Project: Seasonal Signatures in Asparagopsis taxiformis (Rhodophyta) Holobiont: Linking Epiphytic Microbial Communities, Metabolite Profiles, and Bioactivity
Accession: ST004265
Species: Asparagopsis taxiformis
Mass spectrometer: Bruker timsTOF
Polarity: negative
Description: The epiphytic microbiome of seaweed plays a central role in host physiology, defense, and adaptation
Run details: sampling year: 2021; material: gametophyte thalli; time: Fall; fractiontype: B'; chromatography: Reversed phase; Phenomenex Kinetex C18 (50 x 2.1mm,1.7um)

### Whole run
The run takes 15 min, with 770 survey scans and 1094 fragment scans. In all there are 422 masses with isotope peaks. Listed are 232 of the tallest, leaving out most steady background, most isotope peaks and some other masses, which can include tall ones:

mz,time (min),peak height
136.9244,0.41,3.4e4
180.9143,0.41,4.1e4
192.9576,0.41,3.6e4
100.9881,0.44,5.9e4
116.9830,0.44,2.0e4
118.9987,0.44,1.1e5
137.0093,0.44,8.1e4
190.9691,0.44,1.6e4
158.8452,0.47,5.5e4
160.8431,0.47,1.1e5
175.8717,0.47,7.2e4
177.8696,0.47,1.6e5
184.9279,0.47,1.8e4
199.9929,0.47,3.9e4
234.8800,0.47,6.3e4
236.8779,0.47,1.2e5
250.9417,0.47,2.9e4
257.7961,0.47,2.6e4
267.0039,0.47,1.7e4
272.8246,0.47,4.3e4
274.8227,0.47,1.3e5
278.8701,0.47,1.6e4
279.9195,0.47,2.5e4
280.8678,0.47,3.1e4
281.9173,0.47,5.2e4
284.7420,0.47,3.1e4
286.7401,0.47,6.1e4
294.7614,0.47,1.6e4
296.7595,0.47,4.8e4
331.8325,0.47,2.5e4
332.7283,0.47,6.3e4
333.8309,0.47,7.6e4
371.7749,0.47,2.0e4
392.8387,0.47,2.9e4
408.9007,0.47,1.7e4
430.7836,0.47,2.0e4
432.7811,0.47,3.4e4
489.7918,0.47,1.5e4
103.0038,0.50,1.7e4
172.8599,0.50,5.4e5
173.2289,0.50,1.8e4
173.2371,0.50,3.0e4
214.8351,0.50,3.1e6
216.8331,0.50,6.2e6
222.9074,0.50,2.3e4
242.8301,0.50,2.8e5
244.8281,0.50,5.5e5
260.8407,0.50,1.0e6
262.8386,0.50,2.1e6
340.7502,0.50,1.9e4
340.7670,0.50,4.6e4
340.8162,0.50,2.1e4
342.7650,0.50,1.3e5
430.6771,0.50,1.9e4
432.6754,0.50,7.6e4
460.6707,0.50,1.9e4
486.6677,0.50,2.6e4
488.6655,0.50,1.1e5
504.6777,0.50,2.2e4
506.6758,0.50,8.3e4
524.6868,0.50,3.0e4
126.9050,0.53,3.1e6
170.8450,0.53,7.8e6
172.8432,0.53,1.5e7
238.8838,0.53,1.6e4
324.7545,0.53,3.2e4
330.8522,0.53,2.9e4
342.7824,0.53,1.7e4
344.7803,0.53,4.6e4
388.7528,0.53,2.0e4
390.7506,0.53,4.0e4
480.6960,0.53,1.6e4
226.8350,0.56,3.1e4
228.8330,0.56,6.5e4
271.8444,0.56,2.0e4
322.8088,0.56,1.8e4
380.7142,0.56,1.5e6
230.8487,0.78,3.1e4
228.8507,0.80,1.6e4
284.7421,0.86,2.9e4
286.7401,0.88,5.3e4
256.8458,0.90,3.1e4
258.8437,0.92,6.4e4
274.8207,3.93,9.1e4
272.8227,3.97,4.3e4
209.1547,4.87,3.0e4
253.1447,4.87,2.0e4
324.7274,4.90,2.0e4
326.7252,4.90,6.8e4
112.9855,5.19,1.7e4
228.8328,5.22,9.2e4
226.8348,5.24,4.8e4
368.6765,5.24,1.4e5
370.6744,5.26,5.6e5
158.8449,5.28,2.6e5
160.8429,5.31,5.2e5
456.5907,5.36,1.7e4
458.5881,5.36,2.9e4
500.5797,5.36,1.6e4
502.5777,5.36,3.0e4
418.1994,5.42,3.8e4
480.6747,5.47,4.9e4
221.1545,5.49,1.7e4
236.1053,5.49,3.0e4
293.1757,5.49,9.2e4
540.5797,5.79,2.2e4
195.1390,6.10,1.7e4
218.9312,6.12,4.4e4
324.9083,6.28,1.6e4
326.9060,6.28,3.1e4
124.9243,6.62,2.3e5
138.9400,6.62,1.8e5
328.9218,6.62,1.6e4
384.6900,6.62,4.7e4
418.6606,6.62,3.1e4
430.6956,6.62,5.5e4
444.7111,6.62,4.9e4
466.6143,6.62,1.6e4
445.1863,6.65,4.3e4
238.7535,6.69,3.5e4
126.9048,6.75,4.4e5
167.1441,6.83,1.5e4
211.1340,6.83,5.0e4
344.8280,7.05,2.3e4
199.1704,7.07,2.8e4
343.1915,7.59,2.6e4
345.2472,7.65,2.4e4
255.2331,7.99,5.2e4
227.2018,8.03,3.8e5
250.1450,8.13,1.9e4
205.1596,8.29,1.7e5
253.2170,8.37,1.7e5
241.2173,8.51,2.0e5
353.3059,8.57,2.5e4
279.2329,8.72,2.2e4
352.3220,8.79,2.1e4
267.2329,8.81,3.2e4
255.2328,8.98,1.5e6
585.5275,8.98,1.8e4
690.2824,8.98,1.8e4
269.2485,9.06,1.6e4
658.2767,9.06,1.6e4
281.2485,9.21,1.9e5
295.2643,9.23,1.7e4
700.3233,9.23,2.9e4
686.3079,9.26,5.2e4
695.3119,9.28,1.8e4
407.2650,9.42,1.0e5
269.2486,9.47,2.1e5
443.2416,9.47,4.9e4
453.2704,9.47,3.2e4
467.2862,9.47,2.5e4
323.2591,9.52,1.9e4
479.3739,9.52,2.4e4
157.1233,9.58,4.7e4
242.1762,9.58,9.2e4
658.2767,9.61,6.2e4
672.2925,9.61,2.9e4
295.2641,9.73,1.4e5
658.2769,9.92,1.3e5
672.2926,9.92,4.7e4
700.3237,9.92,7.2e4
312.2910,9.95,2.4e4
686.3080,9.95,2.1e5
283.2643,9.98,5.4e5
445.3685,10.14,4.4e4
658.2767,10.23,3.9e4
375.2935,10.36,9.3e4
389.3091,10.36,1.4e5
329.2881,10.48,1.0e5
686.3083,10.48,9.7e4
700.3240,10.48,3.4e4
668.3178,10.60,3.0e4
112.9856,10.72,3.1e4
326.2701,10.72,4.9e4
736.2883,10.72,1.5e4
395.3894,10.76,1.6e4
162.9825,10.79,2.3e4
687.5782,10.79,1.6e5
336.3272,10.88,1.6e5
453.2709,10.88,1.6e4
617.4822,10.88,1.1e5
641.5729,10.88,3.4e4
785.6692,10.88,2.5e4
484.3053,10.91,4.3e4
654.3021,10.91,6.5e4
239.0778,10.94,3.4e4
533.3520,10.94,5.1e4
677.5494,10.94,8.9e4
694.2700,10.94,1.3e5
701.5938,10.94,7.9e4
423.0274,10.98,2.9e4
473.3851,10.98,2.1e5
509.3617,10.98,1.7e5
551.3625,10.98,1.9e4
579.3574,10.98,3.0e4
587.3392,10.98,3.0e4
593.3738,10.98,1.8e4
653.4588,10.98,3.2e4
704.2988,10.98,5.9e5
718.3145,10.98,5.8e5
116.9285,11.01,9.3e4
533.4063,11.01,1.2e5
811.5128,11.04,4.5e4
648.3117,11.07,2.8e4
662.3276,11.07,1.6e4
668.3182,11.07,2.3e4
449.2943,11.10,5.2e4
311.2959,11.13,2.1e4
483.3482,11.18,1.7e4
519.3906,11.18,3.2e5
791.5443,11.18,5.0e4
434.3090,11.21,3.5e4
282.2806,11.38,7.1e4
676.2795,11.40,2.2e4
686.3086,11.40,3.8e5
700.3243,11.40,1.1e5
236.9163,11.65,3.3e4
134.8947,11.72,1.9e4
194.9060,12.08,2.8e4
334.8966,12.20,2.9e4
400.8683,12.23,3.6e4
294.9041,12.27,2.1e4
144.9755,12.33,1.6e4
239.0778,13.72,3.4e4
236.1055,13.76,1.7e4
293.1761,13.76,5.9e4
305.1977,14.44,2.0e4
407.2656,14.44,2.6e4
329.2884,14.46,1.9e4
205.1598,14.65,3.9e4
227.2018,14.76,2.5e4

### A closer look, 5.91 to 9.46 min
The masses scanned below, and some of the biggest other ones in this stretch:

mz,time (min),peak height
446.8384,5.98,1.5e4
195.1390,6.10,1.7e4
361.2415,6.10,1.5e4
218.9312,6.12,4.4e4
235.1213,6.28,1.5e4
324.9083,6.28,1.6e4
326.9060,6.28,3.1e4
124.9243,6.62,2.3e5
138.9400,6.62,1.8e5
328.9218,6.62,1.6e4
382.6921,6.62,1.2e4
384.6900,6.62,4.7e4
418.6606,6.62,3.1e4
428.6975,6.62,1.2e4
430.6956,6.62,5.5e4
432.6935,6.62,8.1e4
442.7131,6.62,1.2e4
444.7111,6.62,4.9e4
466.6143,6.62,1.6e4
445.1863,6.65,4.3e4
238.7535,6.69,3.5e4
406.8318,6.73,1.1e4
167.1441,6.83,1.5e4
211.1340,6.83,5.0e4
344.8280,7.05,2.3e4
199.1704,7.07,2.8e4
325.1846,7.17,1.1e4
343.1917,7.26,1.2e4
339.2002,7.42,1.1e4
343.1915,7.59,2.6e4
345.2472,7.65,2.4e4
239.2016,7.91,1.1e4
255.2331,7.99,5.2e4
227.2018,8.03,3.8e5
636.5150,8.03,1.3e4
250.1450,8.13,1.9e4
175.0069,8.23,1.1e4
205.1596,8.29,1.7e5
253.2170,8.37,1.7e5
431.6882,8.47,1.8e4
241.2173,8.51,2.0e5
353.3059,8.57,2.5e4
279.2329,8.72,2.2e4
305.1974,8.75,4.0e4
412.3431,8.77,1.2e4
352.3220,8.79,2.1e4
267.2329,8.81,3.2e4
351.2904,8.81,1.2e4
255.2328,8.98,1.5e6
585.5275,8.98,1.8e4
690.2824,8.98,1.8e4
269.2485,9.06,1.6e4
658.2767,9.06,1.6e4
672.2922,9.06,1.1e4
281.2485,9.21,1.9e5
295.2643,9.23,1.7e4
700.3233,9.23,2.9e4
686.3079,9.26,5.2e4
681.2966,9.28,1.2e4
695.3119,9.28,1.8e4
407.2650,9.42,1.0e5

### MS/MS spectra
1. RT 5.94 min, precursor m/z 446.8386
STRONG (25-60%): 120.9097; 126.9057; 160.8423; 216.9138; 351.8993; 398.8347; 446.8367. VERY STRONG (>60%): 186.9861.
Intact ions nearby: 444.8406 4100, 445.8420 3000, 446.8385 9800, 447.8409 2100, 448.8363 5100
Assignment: Reads as inorganic or metal-containing ion. A better scan would help confirm this. (p = 0.78)

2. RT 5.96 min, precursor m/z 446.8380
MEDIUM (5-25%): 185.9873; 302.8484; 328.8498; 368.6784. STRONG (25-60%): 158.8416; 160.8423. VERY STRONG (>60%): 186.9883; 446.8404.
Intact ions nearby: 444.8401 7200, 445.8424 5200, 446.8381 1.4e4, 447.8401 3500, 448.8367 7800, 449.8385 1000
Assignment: Reads as inorganic or metal-containing ion. (p = 0.80)

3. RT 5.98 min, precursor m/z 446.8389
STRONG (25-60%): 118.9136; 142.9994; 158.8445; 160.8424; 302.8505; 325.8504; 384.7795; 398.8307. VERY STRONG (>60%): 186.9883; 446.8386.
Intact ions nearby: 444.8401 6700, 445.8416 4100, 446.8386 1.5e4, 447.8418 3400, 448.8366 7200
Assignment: Reads as inorganic or metal-containing ion. A better scan would help confirm this. (p = 0.78)

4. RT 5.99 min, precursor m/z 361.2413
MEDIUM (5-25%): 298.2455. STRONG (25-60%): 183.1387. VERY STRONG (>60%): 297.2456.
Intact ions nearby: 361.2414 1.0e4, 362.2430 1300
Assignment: Best ion formula, uncertain: C19H37O4S-. A better scan would help confirm this.

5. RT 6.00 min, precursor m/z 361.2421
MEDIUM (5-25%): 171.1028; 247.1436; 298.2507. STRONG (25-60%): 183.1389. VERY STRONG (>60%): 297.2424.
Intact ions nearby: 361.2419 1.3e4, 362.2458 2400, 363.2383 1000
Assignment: Best ion formula, uncertain: C19H37O4S-. A better scan would help confirm this. (p = 0.70).
Annotated peaks:
- 297.2424: C18H33O3-
- 183.1389: C11H19O2-
- 171.1028: C9H15O3-

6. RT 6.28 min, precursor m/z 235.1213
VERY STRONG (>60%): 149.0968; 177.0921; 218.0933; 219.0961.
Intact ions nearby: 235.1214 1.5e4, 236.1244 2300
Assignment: Best ion formula, uncertain: C11H15N4O2-. A better scan would help confirm this. (p = 0.77).
Annotated peaks:
- 218.0933: C11H12N3O2-

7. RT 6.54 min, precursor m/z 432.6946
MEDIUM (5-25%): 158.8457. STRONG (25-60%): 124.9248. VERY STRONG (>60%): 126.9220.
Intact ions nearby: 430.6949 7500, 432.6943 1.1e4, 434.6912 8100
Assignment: Reads as inorganic or metal-containing ion. A better scan would help confirm this. (p = 0.77)

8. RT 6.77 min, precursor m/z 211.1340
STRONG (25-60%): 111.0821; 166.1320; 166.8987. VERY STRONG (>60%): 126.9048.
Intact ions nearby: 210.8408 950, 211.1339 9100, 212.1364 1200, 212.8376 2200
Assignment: Best ion formula, uncertain: C12H19O3-. Much of the strong signal is not assigned to this ion.

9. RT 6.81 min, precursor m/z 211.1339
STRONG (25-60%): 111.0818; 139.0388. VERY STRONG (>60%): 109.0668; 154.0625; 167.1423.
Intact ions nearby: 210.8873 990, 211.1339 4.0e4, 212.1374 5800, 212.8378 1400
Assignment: Ion formula C12H19O3-; adduct and structure open. A better scan would help confirm this.

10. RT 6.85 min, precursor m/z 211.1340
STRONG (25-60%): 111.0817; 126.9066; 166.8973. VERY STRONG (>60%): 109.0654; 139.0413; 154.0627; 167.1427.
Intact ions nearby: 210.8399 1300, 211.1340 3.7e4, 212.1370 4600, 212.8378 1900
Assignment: Ion formula C12H19O3-; adduct and structure open. A better scan would help confirm this.

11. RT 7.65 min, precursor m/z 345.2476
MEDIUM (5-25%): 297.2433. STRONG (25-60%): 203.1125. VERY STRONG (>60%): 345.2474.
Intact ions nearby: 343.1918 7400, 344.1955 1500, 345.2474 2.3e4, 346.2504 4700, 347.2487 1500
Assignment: Best ion formula, uncertain: C19H37O3S-. A better scan would help confirm this.

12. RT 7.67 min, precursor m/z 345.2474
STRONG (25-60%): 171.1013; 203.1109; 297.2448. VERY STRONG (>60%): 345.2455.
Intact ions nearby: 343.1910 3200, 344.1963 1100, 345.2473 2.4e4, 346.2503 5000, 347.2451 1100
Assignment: Likely formula C19H38O3S ([M-H]-, ion C19H37O3S-). (p = 0.79). Class: Fatty Acyls.
Structure candidates for C19H38O3S [M-H]-, most likely first:
- CCCCCCCCC(O)C(CCCCCCCC(=O)O)SC (in silico), p=13%
- CCCCCCCCC(SC)C(O)CCCCCCCC(=O)O (in silico), p=3%
- other, p=84%
Annotated peaks:
- 345.2455: C19H37O3S- (precursor)
- 297.2448: C18H33O3-
- 203.1109: C10H19O2S-

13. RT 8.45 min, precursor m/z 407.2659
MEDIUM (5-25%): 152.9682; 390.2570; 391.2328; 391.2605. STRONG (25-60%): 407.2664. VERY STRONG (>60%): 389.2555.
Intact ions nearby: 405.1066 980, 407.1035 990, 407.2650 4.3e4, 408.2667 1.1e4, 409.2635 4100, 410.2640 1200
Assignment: Best ion formula, uncertain: C20H39O8-. A better scan would help confirm this. (p = 0.80).
Annotated peaks:
- 407.2664: C20H39O8- (precursor)
- 391.2328: C19H35O8-
- 389.2555: C20H37O7-

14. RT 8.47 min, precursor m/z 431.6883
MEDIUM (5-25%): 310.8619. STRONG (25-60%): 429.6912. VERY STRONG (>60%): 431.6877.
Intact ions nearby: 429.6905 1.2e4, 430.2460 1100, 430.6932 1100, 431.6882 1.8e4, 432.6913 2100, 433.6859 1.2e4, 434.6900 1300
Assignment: Reads as inorganic or metal-containing ion. A better scan would help confirm this. (p = 0.78)

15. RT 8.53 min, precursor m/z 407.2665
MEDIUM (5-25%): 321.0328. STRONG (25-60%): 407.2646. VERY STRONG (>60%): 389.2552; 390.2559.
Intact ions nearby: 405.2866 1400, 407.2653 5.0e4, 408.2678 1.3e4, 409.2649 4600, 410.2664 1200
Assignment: Best ion formula, uncertain: C20H39O8-. A better scan would help confirm this. (p = 0.80).
Annotated peaks:
- 407.2646: C20H39O8- (precursor)
- 389.2552: C20H37O7-

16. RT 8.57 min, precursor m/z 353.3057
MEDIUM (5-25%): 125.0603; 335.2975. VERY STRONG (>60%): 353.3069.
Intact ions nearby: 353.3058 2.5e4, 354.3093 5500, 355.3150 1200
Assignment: Ion formula C22H41O3-; adduct and structure open. A better scan would help confirm this.

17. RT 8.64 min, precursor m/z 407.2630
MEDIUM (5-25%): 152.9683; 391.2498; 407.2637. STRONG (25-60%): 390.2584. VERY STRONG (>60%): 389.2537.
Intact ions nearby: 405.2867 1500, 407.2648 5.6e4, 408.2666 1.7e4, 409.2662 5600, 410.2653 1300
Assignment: Best ion formula, uncertain: C24H39O3S-. A better scan would help confirm this. (p = 0.74).
Annotated peaks:
- 407.2637: C24H39O3S- (precursor)
- 389.2537: C24H37O2S-

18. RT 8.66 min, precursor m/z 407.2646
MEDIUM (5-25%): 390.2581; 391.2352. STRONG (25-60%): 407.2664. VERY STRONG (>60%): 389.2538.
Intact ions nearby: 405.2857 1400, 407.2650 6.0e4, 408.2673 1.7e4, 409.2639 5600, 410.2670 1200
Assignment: Best ion formula, uncertain: C20H39O8-. A better scan would help confirm this. (p = 0.79).
Annotated peaks:
- 407.2664: C20H39O8- (precursor)
- 391.2352: C19H35O8-
- 389.2538: C20H37O7-

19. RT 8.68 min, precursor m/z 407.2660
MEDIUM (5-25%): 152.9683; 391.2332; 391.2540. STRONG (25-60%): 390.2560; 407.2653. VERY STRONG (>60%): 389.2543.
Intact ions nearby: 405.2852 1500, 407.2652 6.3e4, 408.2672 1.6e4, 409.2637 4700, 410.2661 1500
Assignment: Best ion formula, uncertain: C20H39O8-. A better scan would help confirm this. (p = 0.79).
Annotated peaks:
- 407.2653: C20H39O8- (precursor)
- 391.2332: C19H35O8-
- 389.2543: C20H37O7-

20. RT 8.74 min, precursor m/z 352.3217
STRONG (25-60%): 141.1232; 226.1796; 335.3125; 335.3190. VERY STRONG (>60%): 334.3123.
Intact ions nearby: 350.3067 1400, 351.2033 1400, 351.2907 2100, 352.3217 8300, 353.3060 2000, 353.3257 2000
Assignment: Best ion formula, uncertain: C22H42NO2-. (p = 0.89).
Annotated peaks:
- 334.3123: C22H40NO-

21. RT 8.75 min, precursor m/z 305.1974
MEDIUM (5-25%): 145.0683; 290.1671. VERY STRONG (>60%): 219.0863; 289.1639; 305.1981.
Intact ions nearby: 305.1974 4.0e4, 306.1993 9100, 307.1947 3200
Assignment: Best ion formula, uncertain: C15H29O6-. A better scan would help confirm this.

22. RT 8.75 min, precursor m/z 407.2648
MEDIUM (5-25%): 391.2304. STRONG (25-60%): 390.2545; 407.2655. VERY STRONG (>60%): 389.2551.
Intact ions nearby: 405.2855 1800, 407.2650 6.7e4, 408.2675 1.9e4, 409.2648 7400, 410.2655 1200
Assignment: Best ion formula, uncertain: C20H39O8-. A better scan would help confirm this. (p = 0.82).
Annotated peaks:
- 407.2655: C20H39O8- (precursor)
- 389.2551: C20H37O7-

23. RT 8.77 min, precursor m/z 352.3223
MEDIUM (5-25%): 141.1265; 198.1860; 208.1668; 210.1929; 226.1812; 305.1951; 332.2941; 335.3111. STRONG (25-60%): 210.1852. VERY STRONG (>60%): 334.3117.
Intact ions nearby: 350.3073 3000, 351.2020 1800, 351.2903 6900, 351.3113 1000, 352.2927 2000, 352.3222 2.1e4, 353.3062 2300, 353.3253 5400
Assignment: Likely formula C22H43NO2 ([M-H]-, ion C22H42NO2-). (p = 0.86).
Annotated peaks:
- 334.3117: C22H40NO-
- 226.1812: C13H24NO2-
- 198.1860: C12H24NO-

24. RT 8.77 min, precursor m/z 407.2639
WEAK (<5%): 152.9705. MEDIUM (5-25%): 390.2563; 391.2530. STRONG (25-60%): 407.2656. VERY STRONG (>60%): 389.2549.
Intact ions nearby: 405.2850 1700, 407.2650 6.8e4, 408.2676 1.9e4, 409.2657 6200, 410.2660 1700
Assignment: Best ion formula, uncertain: C20H39O8-. A better scan would help confirm this. (p = 0.82).
Annotated peaks:
- 407.2656: C20H39O8- (precursor)
- 389.2549: C20H37O7-

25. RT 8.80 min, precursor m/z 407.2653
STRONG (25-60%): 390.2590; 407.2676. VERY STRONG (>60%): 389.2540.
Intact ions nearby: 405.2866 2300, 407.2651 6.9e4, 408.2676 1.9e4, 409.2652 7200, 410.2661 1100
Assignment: Best ion formula, uncertain: C20H39O8-. A better scan would help confirm this. (p = 0.82).
Annotated peaks:
- 407.2676: C20H39O8- (precursor)
- 389.2540: C20H37O7-

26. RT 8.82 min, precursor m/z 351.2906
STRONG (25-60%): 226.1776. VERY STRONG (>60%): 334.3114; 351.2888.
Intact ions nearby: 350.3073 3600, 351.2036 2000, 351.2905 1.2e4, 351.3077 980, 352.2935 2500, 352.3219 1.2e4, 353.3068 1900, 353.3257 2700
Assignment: Best ion formula, uncertain: C22H39O3-. A better scan would help confirm this. Much of the strong signal is not assigned to this ion.

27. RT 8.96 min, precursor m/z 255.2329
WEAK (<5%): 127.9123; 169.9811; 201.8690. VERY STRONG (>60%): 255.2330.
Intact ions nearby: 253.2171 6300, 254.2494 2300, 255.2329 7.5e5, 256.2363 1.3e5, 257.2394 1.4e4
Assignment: Best ion formula, uncertain: C16H31O2-.

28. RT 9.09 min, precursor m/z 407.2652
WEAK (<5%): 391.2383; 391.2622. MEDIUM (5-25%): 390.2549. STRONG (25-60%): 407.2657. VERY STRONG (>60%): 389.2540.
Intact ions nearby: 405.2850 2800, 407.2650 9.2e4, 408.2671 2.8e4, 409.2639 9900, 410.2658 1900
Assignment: Ion formula C20H39O8-; adduct and structure open. A better scan would help confirm this. (p = 0.91).
Annotated peaks:
- 407.2657: C20H39O8- (precursor)
- 389.2540: C20H37O7-

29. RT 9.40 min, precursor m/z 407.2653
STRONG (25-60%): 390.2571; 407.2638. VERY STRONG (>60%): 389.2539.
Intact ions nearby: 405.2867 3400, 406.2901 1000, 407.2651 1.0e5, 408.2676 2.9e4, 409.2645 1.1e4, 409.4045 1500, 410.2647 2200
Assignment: Best ion formula, uncertain: C20H39O8-. A better scan would help confirm this. (p = 0.79).
Annotated peaks:
- 407.2638: C20H39O8- (precursor)
- 389.2539: C20H37O7-

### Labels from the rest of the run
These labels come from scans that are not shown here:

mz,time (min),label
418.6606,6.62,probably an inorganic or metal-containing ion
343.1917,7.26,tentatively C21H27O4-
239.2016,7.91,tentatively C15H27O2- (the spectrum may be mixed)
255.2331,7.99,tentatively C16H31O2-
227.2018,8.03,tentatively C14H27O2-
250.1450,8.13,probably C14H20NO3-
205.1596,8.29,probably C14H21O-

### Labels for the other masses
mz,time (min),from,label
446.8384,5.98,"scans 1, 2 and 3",probably an inorganic or metal-containing ion
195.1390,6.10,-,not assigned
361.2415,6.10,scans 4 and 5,tentatively C19H37O4S-
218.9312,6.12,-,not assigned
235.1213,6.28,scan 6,tentatively C11H15N4O2-
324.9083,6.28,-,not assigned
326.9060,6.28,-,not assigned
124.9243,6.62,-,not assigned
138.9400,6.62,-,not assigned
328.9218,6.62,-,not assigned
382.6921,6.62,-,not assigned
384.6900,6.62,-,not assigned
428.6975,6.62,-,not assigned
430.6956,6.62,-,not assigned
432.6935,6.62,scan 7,probably an inorganic or metal-containing ion
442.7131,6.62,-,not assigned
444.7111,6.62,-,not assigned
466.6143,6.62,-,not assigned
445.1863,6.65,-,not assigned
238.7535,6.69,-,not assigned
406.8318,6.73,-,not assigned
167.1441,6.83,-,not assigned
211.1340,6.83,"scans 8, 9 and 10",tentatively C12H19O3- (the spectrum may be mixed)
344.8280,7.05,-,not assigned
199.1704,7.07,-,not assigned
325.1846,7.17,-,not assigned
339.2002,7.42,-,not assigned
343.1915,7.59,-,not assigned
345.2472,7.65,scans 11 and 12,probably C19H38O3S [M-H]-
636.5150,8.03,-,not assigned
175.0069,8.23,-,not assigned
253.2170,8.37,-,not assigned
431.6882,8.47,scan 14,probably an inorganic or metal-containing ion
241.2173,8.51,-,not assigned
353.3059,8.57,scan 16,probably C22H41O3-
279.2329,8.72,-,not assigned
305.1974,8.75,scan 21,tentatively C15H29O6-
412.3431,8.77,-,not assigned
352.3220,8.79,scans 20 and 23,probably C22H43NO2 [M-H]-
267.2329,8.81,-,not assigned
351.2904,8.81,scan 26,tentatively C22H39O3- (the spectrum may be mixed)
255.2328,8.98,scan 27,tentatively C16H31O2-
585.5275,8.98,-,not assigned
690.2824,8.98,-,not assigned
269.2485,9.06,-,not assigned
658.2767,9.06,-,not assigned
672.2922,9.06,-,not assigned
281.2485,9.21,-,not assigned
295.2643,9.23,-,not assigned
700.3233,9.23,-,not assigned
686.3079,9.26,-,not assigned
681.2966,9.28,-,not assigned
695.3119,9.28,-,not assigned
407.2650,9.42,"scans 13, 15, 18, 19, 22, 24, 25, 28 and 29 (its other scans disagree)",tentatively C20H39O8-